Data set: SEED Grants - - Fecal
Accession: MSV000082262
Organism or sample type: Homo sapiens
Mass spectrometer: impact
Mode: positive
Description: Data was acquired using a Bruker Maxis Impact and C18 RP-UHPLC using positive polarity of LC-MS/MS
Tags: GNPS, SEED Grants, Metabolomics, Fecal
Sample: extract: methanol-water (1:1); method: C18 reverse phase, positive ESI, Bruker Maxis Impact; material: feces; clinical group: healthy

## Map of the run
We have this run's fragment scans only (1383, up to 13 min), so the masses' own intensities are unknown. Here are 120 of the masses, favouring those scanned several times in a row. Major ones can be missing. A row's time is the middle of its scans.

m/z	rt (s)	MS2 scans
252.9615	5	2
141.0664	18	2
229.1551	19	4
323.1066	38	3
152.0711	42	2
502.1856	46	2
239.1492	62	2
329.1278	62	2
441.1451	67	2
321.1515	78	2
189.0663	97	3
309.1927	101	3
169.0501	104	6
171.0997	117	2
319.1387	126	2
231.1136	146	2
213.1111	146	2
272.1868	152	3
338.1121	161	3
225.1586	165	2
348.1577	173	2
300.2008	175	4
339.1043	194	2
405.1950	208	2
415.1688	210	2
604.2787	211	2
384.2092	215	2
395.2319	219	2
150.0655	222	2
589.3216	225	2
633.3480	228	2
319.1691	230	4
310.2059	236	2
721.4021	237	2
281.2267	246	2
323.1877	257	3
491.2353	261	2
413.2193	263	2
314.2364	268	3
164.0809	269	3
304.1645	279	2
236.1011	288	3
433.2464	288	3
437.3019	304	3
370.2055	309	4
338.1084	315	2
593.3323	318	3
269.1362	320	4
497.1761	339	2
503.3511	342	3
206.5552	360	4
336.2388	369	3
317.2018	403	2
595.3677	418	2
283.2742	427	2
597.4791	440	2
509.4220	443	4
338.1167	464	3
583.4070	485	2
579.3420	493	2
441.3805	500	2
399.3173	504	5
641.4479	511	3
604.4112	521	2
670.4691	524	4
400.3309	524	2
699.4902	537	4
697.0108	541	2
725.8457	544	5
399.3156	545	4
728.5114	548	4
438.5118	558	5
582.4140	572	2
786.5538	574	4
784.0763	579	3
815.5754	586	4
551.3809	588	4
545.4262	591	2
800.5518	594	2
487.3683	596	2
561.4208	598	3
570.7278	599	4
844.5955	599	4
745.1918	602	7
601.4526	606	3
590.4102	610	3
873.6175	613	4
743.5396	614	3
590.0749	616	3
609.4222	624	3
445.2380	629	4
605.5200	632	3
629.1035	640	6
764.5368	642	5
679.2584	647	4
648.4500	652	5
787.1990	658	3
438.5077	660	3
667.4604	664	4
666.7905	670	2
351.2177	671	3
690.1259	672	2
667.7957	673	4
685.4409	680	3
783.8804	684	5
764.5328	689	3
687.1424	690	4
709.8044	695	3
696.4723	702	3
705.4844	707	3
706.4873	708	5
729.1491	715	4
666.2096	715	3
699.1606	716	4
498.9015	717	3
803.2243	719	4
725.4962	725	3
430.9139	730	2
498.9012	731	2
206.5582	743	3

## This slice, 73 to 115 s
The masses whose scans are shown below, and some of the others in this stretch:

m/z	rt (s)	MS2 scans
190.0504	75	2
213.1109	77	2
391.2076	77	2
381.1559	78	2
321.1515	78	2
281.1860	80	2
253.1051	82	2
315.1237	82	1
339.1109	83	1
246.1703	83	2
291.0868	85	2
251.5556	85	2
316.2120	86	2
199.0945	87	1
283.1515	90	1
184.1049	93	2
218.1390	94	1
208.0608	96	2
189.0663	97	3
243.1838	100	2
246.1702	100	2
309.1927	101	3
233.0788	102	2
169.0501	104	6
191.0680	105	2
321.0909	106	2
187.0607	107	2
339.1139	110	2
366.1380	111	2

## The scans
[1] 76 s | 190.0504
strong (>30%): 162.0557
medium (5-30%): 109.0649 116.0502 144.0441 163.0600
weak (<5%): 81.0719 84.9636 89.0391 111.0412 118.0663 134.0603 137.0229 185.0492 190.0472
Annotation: Putatively Kynurenic acid (C10H7NO3, [M+H]+): O=C(O)c1cc(=O)c2ccccc2[nH]1 The spectrum does not separate it from 1-oxo-1,2-dihydroisoquinoline-3-carboxylic acid (O=C(O)c1cc2ccccc2c(=O)[nH]1). (Quinolines and derivatives).
Peaks: 89.0391 C7H5+ | 116.0502 C8H6N+ (loss of C2H2O3) | 134.0603 C8H8NO+ (loss of C2O2) | 144.0441 C9H6NO+ (loss of CH2O2) | 162.0557 C9H8NO2+ (loss of CO)

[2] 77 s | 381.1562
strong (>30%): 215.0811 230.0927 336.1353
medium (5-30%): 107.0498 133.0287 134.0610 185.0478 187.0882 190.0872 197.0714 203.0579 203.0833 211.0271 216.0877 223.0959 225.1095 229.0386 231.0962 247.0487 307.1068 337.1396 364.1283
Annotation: C20H21N4O4+; most likely C20H20N4O4 as [M+H]+. No structure assigned.
Peaks: 107.0498 C7H7O+ | 133.0287 C8H5O2+ | 134.0610 C8H8NO+ | 187.0882 C11H11N2O+ | 190.0872 C11H12NO2+ | 197.0714 C12H9N2O+ | 203.0579 C9H7N4O2+ | 203.0833 C11H11N2O2+ | 215.0811 C12H11N2O2+ | 230.0927 C12H12N3O2+ | 307.1068 C18H15N2O3+ (loss of C2H6N2O) | 336.1353 C19H18N3O3+ (loss of CH3NO) | 364.1283 C20H18N3O4+ (loss of NH3)

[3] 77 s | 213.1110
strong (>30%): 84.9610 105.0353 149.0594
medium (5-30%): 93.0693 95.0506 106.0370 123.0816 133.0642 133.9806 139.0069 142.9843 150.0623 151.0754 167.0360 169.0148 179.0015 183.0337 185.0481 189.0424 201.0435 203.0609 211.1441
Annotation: Best ion formula, uncertain: C11H17O4+. A better scan would help confirm this. Much of the strong signal is not assigned to this ion.

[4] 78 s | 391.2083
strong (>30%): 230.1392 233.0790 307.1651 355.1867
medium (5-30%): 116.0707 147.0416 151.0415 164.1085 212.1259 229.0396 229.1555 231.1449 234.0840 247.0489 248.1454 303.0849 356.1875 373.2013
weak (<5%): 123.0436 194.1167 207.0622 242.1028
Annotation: C17H31N2O8+; most likely C17H30N2O8 as [M+H]+. No structure assigned. Likely class: Carboxylic acids and derivatives.
Peaks: 116.0707 C5H10NO2+ | 123.0436 C7H7O2+ | 147.0416 C4H7N2O4+ | 164.1085 C10H14NO+ | 194.1167 C11H16NO2+ | 207.0622 C6H11N2O6+ | 229.1555 C11H21N2O3+ | 230.1392 C11H20NO4+ | 233.0790 C8H13N2O6+ | 242.1028 C11H16NO5+ | 307.1651 C16H23N2O4+ | 355.1867 C17H27N2O6+ (loss of 2 H2O) | 373.2013 C17H29N2O7+ (loss of H2O)
Chance of each structure for C17H30N2O8 [M+H]+: CC(C)CC(NCC(=O)C(O)C(O)C(O)CO)C(=O)N1CCCC1C(=O)O (in silico) 16% | something else 84%

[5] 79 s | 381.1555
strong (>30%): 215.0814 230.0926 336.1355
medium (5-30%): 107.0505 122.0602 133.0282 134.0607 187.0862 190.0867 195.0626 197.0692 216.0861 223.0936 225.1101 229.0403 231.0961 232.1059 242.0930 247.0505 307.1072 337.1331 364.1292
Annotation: C20H21N4O4+; most likely C20H20N4O4 as [M+H]+. No structure assigned.
Peaks: 107.0505 C7H7O+ | 122.0602 C7H8NO+ | 133.0282 C8H5O2+ | 134.0607 C8H8NO+ | 187.0862 C11H11N2O+ | 190.0867 C11H12NO2+ | 215.0814 C12H11N2O2+ | 225.1101 C12H17O4+ | 230.0926 C12H12N3O2+ | 232.1059 C12H14N3O2+ | 242.0930 C13H12N3O2+ | 307.1072 C18H15N2O3+ (loss of C2H6N2O) | 336.1355 C19H18N3O3+ (loss of CH3NO) | 337.1331 C18H17N4O3+ (loss of C2H4O) | 364.1292 C20H18N3O4+ (loss of NH3)

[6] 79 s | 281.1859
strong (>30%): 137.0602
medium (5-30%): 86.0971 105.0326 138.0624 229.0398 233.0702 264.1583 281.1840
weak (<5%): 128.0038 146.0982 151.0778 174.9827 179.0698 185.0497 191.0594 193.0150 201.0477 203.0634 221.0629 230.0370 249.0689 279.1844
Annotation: C15H25N2O3+; most likely C15H24N2O3 as [M+H]+. No structure assigned. Likely class: Phenols.
Peaks: 86.0971 C5H12N+ | 105.0326 C7H5O+ | 137.0602 C8H9O2+ | 179.0698 C10H11O3+ | 264.1583 C15H22NO3+ (loss of NH3) | 281.1840 C15H25N2O3+ (precursor)
Chance of each structure for C15H24N2O3 [M+H]+: COc1cc(CCC(=O)NCCCCCN)ccc1O (in silico) 17% | something else 83%

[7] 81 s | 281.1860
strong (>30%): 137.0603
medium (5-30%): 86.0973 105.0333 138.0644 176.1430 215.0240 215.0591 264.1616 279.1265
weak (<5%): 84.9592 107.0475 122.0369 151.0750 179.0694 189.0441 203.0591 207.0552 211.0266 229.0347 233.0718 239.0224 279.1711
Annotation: C15H25N2O3+; most likely C15H24N2O3 as [M+H]+. No structure assigned.
Peaks: 86.0973 C5H12N+ | 105.0333 C7H5O+ | 137.0603 C8H9O2+ | 151.0750 C9H11O2+ | 176.1430 C12H18N+ | 179.0694 C10H11O3+ | 264.1616 C15H22NO3+ (loss of NH3)
Chance of each structure for C15H24N2O3 [M+H]+: COc1cc(CCC(=O)NCCCCCN)ccc1O (in silico) 17% | something else 83%

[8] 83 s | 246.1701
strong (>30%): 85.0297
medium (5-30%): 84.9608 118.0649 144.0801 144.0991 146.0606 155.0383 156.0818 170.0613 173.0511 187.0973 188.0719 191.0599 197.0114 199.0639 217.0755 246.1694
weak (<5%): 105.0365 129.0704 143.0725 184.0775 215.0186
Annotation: Ion formula C12H24NO4+; adduct and structure open.
Peaks: 85.0297 C4H5O2+ | 118.0649 C8H8N+ | 129.0704 C10H9+ | 144.0801 C10H10N+ | 187.0973 C9H15O4+ (loss of C3H9N) | 246.1694 C12H24NO4+ (precursor)

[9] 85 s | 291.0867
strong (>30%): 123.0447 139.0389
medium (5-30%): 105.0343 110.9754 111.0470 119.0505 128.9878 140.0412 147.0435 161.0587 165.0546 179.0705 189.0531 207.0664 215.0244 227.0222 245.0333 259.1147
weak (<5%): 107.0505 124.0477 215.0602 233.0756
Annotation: C15H14O6, [M+H]+: epicatechin or an isomer (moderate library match). Oc1cc(O)c2c(c1)OC(c1ccc(O)c(O)c1)C(O)C2 Ambiguous: 3`,4,4`,5,7-Pentahydroxyflavan (Oc1cc(O)c2c(c1)OC(c1ccc(O)c(O)c1)CC2O) fits too. Belongs to Phenylpropanoids and polyketides / Flavonoids.
Peaks: 119.0505 C8H7O+ | 123.0447 C7H7O2+ | 139.0389 C7H7O3+ | 147.0435 C9H7O2+ | 161.0587 C10H9O2+ | 165.0546 C9H9O3+ | 179.0705 C10H11O3+ | 189.0531 C11H9O3+ | 207.0664 C11H11O4+ (loss of C4H4O2)

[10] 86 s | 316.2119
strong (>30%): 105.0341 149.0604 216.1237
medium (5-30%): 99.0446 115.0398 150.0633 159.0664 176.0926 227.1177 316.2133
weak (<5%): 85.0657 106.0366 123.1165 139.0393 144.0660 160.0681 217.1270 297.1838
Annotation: Tentatively COC(=O)CCC(=O)OCCN1C(C)(C)CC(O)CC1(C)C or a related isomer (C16H29NO5, [M+H]+).
Peaks: 85.0657 C5H9O+ | 99.0446 C5H7O2+ | 105.0341 C7H5O+ | 115.0398 C5H7O3+ | 149.0604 C9H9O2+ | 159.0664 C7H11O4+ | 176.0926 C7H14NO4+ | 216.1237 C10H18NO4+ | 316.2133 C16H30NO5+ (precursor)
Chance of each structure for C16H29NO5 [M+H]+: COC(=O)CCC(=O)OCCN1C(C)(C)CC(O)CC1(C)C 41% | C=C(CC(=O)OC)OOCCN1C(C)(C)CC(O)CC1(C)C 7% | COC(=O)CCC(=O)OCCN1C(C)(C)CCC(O)C1(C)C 5% | something else 47%

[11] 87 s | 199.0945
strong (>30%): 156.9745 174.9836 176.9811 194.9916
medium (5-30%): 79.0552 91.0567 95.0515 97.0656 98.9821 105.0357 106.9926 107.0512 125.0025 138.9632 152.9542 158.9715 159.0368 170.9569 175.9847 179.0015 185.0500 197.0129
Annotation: Unknown.

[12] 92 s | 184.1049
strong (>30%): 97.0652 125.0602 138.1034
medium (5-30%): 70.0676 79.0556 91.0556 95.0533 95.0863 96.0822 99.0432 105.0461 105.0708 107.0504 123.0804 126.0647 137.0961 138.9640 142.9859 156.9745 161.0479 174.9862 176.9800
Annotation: Not annotated.

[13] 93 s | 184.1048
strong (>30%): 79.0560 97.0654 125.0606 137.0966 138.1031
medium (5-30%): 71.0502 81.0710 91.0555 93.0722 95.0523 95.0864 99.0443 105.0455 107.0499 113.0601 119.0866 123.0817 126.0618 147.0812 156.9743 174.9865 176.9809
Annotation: Unassigned.

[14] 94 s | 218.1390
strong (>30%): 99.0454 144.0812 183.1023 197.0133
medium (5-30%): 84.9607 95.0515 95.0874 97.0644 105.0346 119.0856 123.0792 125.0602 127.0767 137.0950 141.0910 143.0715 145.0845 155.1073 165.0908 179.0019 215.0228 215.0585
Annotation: C10H20NO4+; most likely C10H16O4 as [M+NH4]+. No structure assigned.
Peaks: 95.0874 C7H11+ | 97.0644 C6H9O+ | 99.0454 C5H7O2+ | 105.0346 C7H5O+ | 119.0856 C9H11+ | 123.0792 C8H11O+ | 125.0602 C7H9O2+ | 127.0767 C7H11O2+ (loss of C3H9NO2) | 137.0950 C9H13O+ | 141.0910 C8H13O2+ (loss of C2H7NO2) | 143.0715 C7H11O3+ (loss of C3H9NO) | 155.1073 C9H15O2+ (loss of CH5NO2) | 165.0908 C10H13O2+ (loss of 2 H2O + NH3) | 183.1023 C10H15O3+ (loss of H2O + NH3)
Chance of each structure for C10H16O4 [M+NH4]+: 6,9-dioxo-decanoic acid, CC(=O)CCC(=O)CCCCC(=O)O 32% | 4-acetyl-4-hydroxyoctane-2,7-dione, CC(=O)CCC(O)(CC(C)=O)C(C)=O 3% | something else 65%

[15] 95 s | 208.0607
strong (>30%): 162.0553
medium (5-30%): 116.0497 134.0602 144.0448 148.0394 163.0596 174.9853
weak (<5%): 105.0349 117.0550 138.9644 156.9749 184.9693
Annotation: C10H10NO4+; most likely C10H9NO4 as [M+H]+. No structure assigned. A better scan would help confirm this.
Peaks: 105.0349 C7H5O+ | 116.0497 C8H6N+ (loss of C2H4O4) | 134.0602 C8H8NO+ (loss of C2H2O3) | 144.0448 C9H6NO+ (loss of CH2O2 + H2O) | 148.0394 C8H6NO2+ (loss of C2H4O2) | 162.0553 C9H8NO2+ (loss of CH2O2)
Chance of each structure for C10H9NO4 [M+H]+: 2-(7-hydroxy-2-oxo-1,3-dihydroindol-3-yl)acetic acid, O=C(O)CC1C(=O)Nc2c(O)cccc21 12% | 2-(6-hydroxy-2-oxo-1,3-dihydroindol-3-yl)acetic acid, O=C(O)CC1C(=O)Nc2cc(O)ccc21 4% | 2-(5-hydroxy-2-oxo-1,3-dihydroindol-3-yl)acetic acid, O=C(O)CC1C(=O)Nc2ccc(O)cc21 (in silico) 3% | something else 81%

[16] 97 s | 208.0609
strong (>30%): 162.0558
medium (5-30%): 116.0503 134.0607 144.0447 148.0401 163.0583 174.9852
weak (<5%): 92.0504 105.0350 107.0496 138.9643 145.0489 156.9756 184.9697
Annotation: C10H10NO4+; most likely C10H9NO4 as [M+H]+. No structure assigned. Likely class: Indoles and derivatives. A better scan would help confirm this.
Peaks: 116.0503 C8H6N+ (loss of C2H4O4) | 134.0607 C8H8NO+ (loss of C2H2O3) | 144.0447 C9H6NO+ (loss of CH2O2 + H2O) | 148.0401 C8H6NO2+ (loss of C2H4O2) | 162.0558 C9H8NO2+ (loss of CH2O2)
Chance of each structure for C10H9NO4 [M+H]+: 2-(7-hydroxy-2-oxo-1,3-dihydroindol-3-yl)acetic acid, O=C(O)CC1C(=O)Nc2c(O)cccc21 12% | 2-(6-hydroxy-2-oxo-1,3-dihydroindol-3-yl)acetic acid, O=C(O)CC1C(=O)Nc2cc(O)ccc21 4% | 2-(5-hydroxy-2-oxo-1,3-dihydroindol-3-yl)acetic acid, O=C(O)CC1C(=O)Nc2ccc(O)cc21 (in silico) 3% | something else 81%

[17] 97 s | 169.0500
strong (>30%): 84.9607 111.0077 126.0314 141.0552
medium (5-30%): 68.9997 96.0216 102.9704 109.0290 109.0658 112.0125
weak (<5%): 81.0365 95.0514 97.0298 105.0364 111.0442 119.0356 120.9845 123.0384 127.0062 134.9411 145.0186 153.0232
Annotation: Tentatively 2,6-Dimethoxyquinone, COC1=CC(=O)C=C(OC)C1=O (C8H8O4, [M+H]+). Likely class: Organooxygen compounds.
Peaks: 97.0298 C5H5O2+ (loss of C3H4O2) | 109.0290 C6H5O2+ (loss of C2H4O2) | 111.0077 C5H3O3+ (loss of C3H6O) | 111.0442 C6H7O2+ (loss of C2H2O2) | 119.0356 C4H7O4+ (loss of C4H2) | 141.0552 C7H9O3+ (loss of CO)
Chance of each structure for C8H8O4 [M+H]+: 2,6-Dimethoxyquinone, COC1=CC(=O)C=C(OC)C1=O 58% | 2,5-Dimethoxy-1,4-benzoquinone, COC1=CC(=O)C(OC)=CC1=O 14% | 4,5-dimethoxycyclohexa-3,5-diene-1,2-dione, COC1=CC(=O)C(=O)C=C1OC 5% | 3,5-dimethoxycyclohexa-3,5-diene-1,2-dione, COC1=CC(=O)C(=O)C(OC)=C1 4% | something else 19%

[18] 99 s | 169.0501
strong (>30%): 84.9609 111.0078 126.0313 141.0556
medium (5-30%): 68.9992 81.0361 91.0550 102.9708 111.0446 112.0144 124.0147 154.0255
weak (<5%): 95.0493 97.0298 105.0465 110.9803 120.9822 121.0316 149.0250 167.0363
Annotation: Tentatively 2,6-Dimethoxyquinone, COC1=CC(=O)C=C(OC)C1=O (C8H8O4, [M+H]+). Likely class: Organooxygen compounds.
Peaks: 91.0550 C7H7+ (loss of CH2O4) | 111.0078 C5H3O3+ (loss of C3H6O) | 111.0446 C6H7O2+ (loss of C2H2O2) | 141.0556 C7H9O3+ (loss of CO)
Chance of each structure for C8H8O4 [M+H]+: 2,6-Dimethoxyquinone, COC1=CC(=O)C=C(OC)C1=O 59% | 2,5-Dimethoxy-1,4-benzoquinone, COC1=CC(=O)C(OC)=CC1=O 14% | 4,5-dimethoxycyclohexa-3,5-diene-1,2-dione, COC1=CC(=O)C(=O)C=C1OC 5% | 3,5-dimethoxycyclohexa-3,5-diene-1,2-dione, COC1=CC(=O)C(=O)C(OC)=C1 4% | something else 18%

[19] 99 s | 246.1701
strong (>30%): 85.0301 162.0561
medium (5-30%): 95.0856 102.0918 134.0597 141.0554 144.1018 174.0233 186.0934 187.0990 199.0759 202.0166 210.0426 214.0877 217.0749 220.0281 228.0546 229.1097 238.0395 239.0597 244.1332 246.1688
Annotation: Best ion formula, uncertain: C12H24NO4+. Much of the strong signal is not assigned to this ion.

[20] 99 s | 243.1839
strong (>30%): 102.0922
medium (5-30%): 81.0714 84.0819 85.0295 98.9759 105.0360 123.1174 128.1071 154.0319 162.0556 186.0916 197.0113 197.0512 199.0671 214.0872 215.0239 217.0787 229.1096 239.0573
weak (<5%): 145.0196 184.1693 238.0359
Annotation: By mass alone: 84.0819 C5H10N+, 81.0714 C6H9+. Possible markers: 84.0819 (lysine or pipecolate immonium).

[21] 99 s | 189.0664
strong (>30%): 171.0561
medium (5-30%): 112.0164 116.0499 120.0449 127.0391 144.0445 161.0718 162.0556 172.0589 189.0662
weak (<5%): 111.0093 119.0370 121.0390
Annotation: C10H9N2O2+; most likely C10H8N2O2 as [M+H]+. No structure assigned.
Peaks: 116.0499 C8H6N+ (loss of C2H3NO2) | 120.0449 C7H6NO+ (loss of C3H3NO) | 121.0390 C6H5N2O+ (loss of C4H4O) | 144.0445 C9H6NO+ (loss of CH3NO) | 161.0718 C9H9N2O+ (loss of CO) | 162.0556 C9H8NO2+ (loss of HCN) | 171.0561 C10H7N2O+ (loss of H2O) | 189.0662 C10H9N2O2+ (precursor)

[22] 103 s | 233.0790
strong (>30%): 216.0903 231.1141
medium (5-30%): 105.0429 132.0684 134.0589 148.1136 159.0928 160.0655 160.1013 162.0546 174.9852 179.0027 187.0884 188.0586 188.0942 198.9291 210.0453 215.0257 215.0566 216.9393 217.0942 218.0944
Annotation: Best ion formula, uncertain: C11H14NaO4+. Another ion of the same compound would help confirm this. Much of the strong signal is not assigned to this ion.

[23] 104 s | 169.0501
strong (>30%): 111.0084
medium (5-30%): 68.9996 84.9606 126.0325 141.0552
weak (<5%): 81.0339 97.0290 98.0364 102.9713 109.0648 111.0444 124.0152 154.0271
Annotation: Tentatively 2,6-Dimethoxyquinone, COC1=CC(=O)C=C(OC)C1=O (C8H8O4, [M+H]+). Likely class: Organooxygen compounds.
Peaks: 111.0084 C5H3O3+ (loss of C3H6O) | 141.0552 C7H9O3+ (loss of CO)
Chance of each structure for C8H8O4 [M+H]+: 2,6-Dimethoxyquinone, COC1=CC(=O)C=C(OC)C1=O 60% | 2,5-Dimethoxy-1,4-benzoquinone, COC1=CC(=O)C(OC)=CC1=O 14% | 4,5-dimethoxycyclohexa-3,5-diene-1,2-dione, COC1=CC(=O)C(=O)C=C1OC 5% | 3,5-dimethoxycyclohexa-3,5-diene-1,2-dione, COC1=CC(=O)C(=O)C(OC)=C1 4% | something else 17%

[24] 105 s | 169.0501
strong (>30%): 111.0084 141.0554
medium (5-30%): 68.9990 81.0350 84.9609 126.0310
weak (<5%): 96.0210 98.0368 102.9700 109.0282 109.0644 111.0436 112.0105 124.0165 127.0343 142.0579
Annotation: Tentatively 2,6-Dimethoxyquinone, COC1=CC(=O)C=C(OC)C1=O (C8H8O4, [M+H]+). Likely class: Organooxygen compounds.
Peaks: 68.9990 C3HO2+ | 81.0350 C5H5O+ (loss of C3H4O3) | 111.0084 C5H3O3+ (loss of C3H6O) | 141.0554 C7H9O3+ (loss of CO)
Chance of each structure for C8H8O4 [M+H]+: 2,6-Dimethoxyquinone, COC1=CC(=O)C=C(OC)C1=O 60% | 2,5-Dimethoxy-1,4-benzoquinone, COC1=CC(=O)C(OC)=CC1=O 14% | 4,5-dimethoxycyclohexa-3,5-diene-1,2-dione, COC1=CC(=O)C(=O)C=C1OC 5% | 3,5-dimethoxycyclohexa-3,5-diene-1,2-dione, COC1=CC(=O)C(=O)C(OC)=C1 4% | something else 17%

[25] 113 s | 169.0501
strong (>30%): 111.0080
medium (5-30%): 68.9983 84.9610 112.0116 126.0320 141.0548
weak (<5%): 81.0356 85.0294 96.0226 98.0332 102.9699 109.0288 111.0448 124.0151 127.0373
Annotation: Tentatively 2,6-Dimethoxyquinone, COC1=CC(=O)C=C(OC)C1=O (C8H8O4, [M+H]+). Likely class: Organooxygen compounds.
Peaks: 68.9983 C3HO2+ | 81.0356 C5H5O+ (loss of C3H4O3) | 111.0080 C5H3O3+ (loss of C3H6O) | 141.0548 C7H9O3+ (loss of CO)
Chance of each structure for C8H8O4 [M+H]+: 2,6-Dimethoxyquinone, COC1=CC(=O)C=C(OC)C1=O 60% | 2,5-Dimethoxy-1,4-benzoquinone, COC1=CC(=O)C(OC)=CC1=O 14% | 4,5-dimethoxycyclohexa-3,5-diene-1,2-dione, COC1=CC(=O)C(=O)C=C1OC 5% | 3,5-dimethoxycyclohexa-3,5-diene-1,2-dione, COC1=CC(=O)C(=O)C(OC)=C1 4% | something else 17%

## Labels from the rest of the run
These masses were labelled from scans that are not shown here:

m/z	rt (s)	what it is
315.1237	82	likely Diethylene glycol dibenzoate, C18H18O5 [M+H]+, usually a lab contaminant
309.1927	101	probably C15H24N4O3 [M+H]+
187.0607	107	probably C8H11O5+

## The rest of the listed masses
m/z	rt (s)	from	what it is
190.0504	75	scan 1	putatively Kynurenic acid or an isomer, C10H7NO3 [M+H]+
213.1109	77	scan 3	tentatively C11H17O4+ (the spectrum may be mixed)
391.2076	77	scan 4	probably C17H30N2O8 [M+H]+
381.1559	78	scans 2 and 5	probably C20H20N4O4 [M+H]+
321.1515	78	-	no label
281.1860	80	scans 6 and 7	probably C15H24N2O3 [M+H]+
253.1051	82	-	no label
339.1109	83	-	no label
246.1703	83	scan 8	C12H24NO4+
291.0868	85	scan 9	tentatively epicatechin or an isomer, C15H14O6 [M+H]+
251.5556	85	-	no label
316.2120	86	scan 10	tentatively COC(=O)CCC(=O)OCCN1C(C)(C)CC(O)CC1(C)C or an isomer, C16H29NO5 [M+H]+, usually a lab contaminant
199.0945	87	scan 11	no label
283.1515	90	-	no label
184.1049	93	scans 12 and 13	no label
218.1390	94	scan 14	probably C10H16O4 [M+NH4]+
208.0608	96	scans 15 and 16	probably C10H9NO4 [M+H]+
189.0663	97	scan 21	probably C10H8N2O2 [M+H]+
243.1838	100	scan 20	no label
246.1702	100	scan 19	tentatively C12H24NO4+ (the spectrum may be mixed)
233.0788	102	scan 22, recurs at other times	tentatively C11H14NaO4+ (the spectrum may be mixed) (perhaps background, or a peak's tail)
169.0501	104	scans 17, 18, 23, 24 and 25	tentatively 2,6-Dimethoxyquinone, C8H8O4 [M+H]+
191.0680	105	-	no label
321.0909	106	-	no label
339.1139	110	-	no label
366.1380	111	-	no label